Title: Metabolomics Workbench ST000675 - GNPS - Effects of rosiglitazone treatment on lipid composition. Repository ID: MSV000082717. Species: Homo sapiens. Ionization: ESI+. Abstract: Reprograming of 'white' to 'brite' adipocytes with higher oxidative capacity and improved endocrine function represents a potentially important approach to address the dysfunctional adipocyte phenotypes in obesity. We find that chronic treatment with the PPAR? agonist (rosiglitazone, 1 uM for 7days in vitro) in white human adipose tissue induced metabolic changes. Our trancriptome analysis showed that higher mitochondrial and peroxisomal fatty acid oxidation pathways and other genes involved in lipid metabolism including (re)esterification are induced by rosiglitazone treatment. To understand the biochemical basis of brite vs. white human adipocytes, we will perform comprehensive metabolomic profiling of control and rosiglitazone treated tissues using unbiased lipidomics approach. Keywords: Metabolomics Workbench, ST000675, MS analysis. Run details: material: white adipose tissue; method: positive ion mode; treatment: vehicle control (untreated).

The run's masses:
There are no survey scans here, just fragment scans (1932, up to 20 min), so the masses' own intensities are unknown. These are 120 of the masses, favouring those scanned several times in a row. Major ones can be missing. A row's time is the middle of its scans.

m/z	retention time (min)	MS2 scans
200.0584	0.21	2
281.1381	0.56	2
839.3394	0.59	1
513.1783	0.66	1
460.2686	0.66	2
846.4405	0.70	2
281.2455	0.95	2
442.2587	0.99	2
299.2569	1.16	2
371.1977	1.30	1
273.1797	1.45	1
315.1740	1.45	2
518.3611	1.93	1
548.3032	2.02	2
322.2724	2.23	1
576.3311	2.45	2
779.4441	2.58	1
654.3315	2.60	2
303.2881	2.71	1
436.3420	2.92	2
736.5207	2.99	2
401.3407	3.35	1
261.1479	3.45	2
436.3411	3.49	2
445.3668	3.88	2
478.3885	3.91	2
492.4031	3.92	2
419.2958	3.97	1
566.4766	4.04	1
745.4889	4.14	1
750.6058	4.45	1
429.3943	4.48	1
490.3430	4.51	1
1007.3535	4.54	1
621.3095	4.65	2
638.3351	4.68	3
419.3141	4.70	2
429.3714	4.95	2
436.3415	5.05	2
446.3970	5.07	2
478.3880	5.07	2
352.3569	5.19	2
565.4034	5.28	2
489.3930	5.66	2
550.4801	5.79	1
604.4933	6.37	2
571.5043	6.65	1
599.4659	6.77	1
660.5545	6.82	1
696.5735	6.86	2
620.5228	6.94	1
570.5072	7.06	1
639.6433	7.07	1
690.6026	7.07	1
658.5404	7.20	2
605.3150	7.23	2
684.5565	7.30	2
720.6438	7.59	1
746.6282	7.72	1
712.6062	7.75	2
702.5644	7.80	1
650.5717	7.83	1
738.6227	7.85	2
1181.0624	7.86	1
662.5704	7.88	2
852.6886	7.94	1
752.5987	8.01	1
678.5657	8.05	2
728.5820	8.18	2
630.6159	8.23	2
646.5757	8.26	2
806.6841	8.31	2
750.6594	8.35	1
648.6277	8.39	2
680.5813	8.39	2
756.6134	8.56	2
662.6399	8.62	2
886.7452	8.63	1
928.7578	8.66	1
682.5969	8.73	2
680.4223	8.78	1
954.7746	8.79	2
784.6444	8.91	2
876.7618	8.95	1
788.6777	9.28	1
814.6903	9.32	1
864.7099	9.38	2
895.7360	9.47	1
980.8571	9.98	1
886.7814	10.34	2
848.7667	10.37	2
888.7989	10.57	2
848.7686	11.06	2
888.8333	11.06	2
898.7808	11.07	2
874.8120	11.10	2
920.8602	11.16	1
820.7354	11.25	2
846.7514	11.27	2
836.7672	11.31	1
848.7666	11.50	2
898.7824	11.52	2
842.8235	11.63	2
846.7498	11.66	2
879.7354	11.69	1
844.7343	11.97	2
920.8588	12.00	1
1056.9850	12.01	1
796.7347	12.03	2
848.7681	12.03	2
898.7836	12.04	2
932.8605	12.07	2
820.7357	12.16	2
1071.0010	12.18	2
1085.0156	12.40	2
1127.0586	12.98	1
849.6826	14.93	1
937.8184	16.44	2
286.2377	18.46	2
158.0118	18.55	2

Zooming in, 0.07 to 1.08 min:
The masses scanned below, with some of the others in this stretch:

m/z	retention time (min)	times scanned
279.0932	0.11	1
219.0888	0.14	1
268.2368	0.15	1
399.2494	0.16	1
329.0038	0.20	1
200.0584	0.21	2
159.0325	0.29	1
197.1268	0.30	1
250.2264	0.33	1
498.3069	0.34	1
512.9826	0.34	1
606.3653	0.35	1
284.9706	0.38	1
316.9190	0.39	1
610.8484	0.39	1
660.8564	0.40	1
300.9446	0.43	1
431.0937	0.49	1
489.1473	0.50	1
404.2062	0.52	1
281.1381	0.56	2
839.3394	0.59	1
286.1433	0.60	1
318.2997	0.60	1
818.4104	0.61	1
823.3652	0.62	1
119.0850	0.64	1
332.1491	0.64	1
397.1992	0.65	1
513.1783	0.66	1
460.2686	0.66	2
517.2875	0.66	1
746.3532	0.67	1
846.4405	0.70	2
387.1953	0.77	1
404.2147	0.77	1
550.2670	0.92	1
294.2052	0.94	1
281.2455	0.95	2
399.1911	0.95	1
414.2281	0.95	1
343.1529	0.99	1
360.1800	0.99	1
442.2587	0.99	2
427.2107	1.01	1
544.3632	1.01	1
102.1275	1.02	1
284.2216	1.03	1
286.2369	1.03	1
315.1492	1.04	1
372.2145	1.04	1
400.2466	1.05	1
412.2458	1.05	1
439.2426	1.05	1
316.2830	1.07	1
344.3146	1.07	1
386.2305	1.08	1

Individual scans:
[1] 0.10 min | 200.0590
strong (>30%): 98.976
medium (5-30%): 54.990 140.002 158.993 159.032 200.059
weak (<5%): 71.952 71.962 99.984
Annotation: Reads as calcium adduct ion (CaC7H14NO3+). Estimated probability 0.58.

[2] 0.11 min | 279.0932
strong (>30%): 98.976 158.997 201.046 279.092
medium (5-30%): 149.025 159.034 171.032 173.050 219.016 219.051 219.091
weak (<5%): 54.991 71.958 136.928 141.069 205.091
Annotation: Precursor loses C6H6 to 201.046. Composition C18H16OP+; not identified further. Some main peaks are unassigned, so the spectrum may be mixed.

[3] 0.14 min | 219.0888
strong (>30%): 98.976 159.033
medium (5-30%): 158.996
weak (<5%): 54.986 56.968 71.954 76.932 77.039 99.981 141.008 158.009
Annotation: Reads as metal adduct ion. Estimated probability 0.71.

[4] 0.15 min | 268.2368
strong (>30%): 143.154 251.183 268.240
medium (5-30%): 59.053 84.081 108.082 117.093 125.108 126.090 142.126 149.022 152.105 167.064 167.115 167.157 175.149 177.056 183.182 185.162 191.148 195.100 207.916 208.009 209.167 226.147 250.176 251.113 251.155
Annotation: Small ions: 143.154 C8H19N2+, 125.108 C7H13N2+. Formula: undetermined. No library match.

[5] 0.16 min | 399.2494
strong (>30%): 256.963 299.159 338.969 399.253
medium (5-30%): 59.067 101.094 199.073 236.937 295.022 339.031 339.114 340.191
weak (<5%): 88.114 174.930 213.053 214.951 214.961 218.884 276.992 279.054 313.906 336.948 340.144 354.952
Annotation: Best ion formula, uncertain: C18H40O7P+.

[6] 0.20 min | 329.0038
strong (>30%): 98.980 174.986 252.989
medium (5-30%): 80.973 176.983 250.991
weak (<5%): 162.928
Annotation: Reads as inorganic or metal-containing ion. Estimated probability 0.80.

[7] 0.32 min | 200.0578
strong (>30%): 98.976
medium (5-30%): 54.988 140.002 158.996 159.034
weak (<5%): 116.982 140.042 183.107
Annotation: Reads as calcium adduct ion (CaC7H14NO3+). Estimated probability 0.58.

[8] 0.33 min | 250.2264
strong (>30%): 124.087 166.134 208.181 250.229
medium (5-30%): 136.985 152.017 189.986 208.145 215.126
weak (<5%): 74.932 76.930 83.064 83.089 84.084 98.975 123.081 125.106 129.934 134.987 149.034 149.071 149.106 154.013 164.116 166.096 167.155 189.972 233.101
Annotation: Precursor loses C3H6 to 208.181. Likely formula C15H27N3 ([M+H]+, ion C15H28N3+). This scan alone may not settle the call. Estimated probability 0.79.

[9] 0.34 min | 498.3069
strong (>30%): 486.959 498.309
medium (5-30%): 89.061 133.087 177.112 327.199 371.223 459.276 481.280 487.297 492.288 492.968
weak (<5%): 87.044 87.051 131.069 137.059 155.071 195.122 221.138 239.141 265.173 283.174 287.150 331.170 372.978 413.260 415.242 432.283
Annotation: Precursor loses NH3 to 481.280. Small ions: 133.087 C6H13O3+. Formula: undetermined. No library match.

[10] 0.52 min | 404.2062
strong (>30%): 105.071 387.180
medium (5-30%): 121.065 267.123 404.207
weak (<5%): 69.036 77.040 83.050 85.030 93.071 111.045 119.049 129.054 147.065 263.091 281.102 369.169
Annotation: Peaks explained: 387.180 C22H27O6+, 267.123 C14H19O5+, 147.065 C6H11O4+, 121.065 C8H9O+, 105.071 C8H9+, 93.071 C7H9+. Likely formula C22H26O6 ([M+NH4]+, ion C22H30NO6+). Estimated probability 0.99.
Candidates for C22H26O6 [M+NH4]+, with the chance of each: Cc1ccc(C2OC3COC(c4ccc(C)cc4)OC3C(C(O)CO)O2)cc1 (0.47); Cc1cccc(C2OC3COC(c4cccc(C)c4)OC3C(C(O)CO)O2)c1 (0.06); Cc1ccccc1C1OC2COC(c3ccccc3C)OC2C(C(O)CO)O1 (0.05); Cc1ccc(C2OCC(C3OC(c4ccc(C)cc4)OC3C(O)CO)O2)cc1 (0.04); other (0.38)

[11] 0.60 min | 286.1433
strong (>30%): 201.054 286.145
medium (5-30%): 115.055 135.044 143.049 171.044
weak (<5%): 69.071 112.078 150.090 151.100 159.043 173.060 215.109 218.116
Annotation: Losses: C5H11N (piperidine) to 201.054. Neutral formula C17H19NO3 ([M+H]+); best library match Piperine, SMILES O=C(C=CC=Cc1ccc2c(c1)OCO2)N1CCCCC1. Compound class: Alkaloids and derivatives.

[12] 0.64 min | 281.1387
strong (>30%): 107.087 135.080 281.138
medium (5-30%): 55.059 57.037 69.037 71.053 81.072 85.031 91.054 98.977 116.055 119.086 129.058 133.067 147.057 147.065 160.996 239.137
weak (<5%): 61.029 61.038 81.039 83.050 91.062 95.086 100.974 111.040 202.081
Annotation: Precursor loses C6H10O5 to 119.086. Composition C15H21O5+; not identified further. This scan alone may not settle the call. Estimated probability 0.95.

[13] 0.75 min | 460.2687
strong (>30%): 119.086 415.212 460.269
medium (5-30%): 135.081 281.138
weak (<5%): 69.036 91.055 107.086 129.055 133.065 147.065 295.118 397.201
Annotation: Precursor loses C2H7N to 415.212. Assigned product ions: 415.212 C24H31O6+, 281.138 C15H21O5+, 135.081 C9H11O+, 119.086 C9H11+. Best ion formula, uncertain: C26H38NO6+. Estimated probability 0.59.

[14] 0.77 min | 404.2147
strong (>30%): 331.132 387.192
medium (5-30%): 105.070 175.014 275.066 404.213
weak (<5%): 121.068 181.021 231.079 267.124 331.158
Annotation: Precursor loses NH3 to 387.192. Small ions: 105.070 C8H9+. Formula: undetermined. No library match.

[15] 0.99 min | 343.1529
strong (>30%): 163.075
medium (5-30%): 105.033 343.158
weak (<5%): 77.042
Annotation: Assigned ions: 163.075 C10H11O2+, 105.033 C7H5O+. Tentatively Di(propylene glycol) dibenzoate, CC(COCC(C)OC(=O)c1ccccc1)OC(=O)c1ccccc1 (C20H22O5, [M+H]+). Estimated probability 0.69. Class: Benzene and substituted derivatives.
Candidates for C20H22O5 [M+H]+, with the chance of each: Di(propylene glycol) dibenzoate, CC(COCC(C)OC(=O)c1ccccc1)OC(=O)c1ccccc1 (0.69); 2-(2-benzoyloxypropoxy)propyl benzoate, CC(COC(=O)c1ccccc1)OCC(C)OC(=O)c1ccccc1 (0.09); 3-(3-benzoyloxypropoxy)propyl benzoate, O=C(OCCCOCCCOC(=O)c1ccccc1)c1ccccc1 (0.08); 2-(1-benzoyloxypropan-2-yloxy)propyl benzoate, CC(COC(=O)c1ccccc1)OC(C)COC(=O)c1ccccc1 (0.08); other (0.06)

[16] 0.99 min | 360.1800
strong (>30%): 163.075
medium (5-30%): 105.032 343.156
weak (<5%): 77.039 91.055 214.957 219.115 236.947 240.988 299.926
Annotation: Elutes with scan 15, and together they fit one molecule, C20H22O5, as [M+H]+ there and [M+NH4]+ here. Precursor loses NH3 to 343.156. Assigned product ions: 343.156 C20H23O5+, 163.075 C10H11O2+. [M+NH4]+ of C20H22O5; a weak lead is Di(propylene glycol) dibenzoate, CC(COCC(C)OC(=O)c1ccccc1)OC(=O)c1ccccc1 or something close to it. Estimated probability 0.58.
Candidates for C20H22O5 [M+NH4]+, with the chance of each: Di(propylene glycol) dibenzoate, CC(COCC(C)OC(=O)c1ccccc1)OC(=O)c1ccccc1 (0.40); 3-(3-benzoyloxypropoxy)propyl benzoate, O=C(OCCCOCCCOC(=O)c1ccccc1)c1ccccc1 (0.08); 2-(2-benzoyloxypropoxy)propyl benzoate, CC(COC(=O)c1ccccc1)OCC(C)OC(=O)c1ccccc1 (0.04); 2-(1-benzoyloxypropan-2-yloxy)propyl benzoate, CC(COC(=O)c1ccccc1)OC(C)COC(=O)c1ccccc1 (0.03); other (0.45)

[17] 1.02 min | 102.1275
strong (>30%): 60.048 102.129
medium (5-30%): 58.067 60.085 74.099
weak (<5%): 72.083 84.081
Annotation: Best ion formula, uncertain: C6H16N+.

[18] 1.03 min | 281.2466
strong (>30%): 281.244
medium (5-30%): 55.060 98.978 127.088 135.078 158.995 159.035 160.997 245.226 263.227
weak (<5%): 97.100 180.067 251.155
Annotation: Precursor loses 2 H2O to 245.226. Small ions: 97.100 C7H13+. Formula: undetermined. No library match.

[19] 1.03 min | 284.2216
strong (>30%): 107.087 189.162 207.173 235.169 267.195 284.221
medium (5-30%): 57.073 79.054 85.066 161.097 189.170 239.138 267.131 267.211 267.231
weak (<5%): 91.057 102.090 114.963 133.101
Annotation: Precursor loses NH3 to 267.195. Candidate ion formulas, none certain: C16H30NO3+, score 0.79. Assuming C16H30NO3+: assigned ions: 267.195 C16H27O3+, 235.169 C15H23O2+, 207.173 C14H23O+, 79.054 C6H7+. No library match.

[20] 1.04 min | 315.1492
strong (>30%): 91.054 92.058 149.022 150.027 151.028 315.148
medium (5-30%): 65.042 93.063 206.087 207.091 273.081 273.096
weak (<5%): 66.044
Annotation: Best ion formula, uncertain: C19H21O4+. What was isolated is the M+2 isotope of that ion.

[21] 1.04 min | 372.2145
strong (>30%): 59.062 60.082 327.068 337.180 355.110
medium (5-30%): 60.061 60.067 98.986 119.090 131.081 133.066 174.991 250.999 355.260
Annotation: Precursor loses H2O + NH3 to 337.180. Small ions: 131.081 C5H11N2O2+, 60.082 C3H10N+. Formula: undetermined. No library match.

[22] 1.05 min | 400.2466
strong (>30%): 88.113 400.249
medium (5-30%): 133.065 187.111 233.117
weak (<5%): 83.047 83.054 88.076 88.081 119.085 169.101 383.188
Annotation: Candidate ion formulas, none certain: C24H34NO4+, score 0.84. Top candidate: [M+H]+ of C24H33NO4. Assuming C24H34NO4+: fragments: 233.117 C14H17O3+, 187.111 C13H15O+, 133.065 C9H9O+, 88.113 C5H14N+. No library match.

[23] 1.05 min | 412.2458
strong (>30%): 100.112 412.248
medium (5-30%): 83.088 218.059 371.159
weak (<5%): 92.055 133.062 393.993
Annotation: Small ions: 100.112 C6H14N+. Candidate ion formulas, none certain: C25H34NO4+, score 0.32. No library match.

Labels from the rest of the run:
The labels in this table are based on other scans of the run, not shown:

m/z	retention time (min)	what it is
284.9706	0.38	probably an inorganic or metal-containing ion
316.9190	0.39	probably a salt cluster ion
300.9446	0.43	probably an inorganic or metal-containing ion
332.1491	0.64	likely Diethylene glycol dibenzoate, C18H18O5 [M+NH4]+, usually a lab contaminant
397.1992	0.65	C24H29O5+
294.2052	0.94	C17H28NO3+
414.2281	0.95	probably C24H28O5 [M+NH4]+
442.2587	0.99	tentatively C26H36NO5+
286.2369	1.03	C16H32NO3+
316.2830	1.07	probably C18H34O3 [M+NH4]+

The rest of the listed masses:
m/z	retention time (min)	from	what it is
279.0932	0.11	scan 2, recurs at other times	probably C18H16OP+ (the spectrum may be mixed) (perhaps background, or a peak's tail)
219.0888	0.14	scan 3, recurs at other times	probably a metal adduct ion (perhaps background, or a peak's tail)
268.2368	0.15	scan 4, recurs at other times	not assigned (perhaps background, or a peak's tail)
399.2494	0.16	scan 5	tentatively C18H40O7P+
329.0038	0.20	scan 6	probably an inorganic or metal-containing ion
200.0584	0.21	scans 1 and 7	probably a calcium adduct ion
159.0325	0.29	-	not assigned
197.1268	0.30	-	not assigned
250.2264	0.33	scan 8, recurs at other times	probably C15H27N3 [M+H]+ (perhaps background, or a peak's tail)
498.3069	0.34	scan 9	not assigned
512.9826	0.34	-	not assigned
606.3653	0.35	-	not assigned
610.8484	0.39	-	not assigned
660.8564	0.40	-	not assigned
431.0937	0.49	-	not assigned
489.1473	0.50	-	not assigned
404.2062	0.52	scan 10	probably C22H26O6 [M+NH4]+
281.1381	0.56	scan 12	probably C15H21O5+
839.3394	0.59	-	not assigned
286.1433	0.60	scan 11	putatively Piperine, C17H19NO3 [M+H]+
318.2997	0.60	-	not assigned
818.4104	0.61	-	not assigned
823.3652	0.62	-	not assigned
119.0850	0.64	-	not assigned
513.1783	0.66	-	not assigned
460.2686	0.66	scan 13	tentatively C26H38NO6+
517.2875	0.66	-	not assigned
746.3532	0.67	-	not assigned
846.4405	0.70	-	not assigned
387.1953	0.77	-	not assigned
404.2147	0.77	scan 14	not assigned
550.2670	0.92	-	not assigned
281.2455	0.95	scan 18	not assigned
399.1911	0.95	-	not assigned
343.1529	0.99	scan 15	tentatively Di(propylene glycol) dibenzoate, C20H22O5 [M+H]+, usually a lab contaminant
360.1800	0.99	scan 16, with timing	probably [M+NH4]+ of the molecule that gives 343.1529 (tentatively Di(propylene glycol) dibenzoate), usually a lab contaminant
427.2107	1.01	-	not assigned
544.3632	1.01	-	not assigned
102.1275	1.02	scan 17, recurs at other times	tentatively C6H16N+ (perhaps background, or a peak's tail)
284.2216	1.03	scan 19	not assigned
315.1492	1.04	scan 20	perhaps an isotope peak of C19H21O4+
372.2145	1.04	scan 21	not assigned
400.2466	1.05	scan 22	not assigned
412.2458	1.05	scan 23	not assigned
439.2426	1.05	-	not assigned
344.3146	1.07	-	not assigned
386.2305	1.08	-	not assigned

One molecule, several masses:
- At 0.99 min, 2 masses probably come from one molecule, tentatively Di(propylene glycol) dibenzoate (C20H22O5), usually a lab contaminant: 343.1529 [M+H]+ and 360.1800 [M+NH4]+.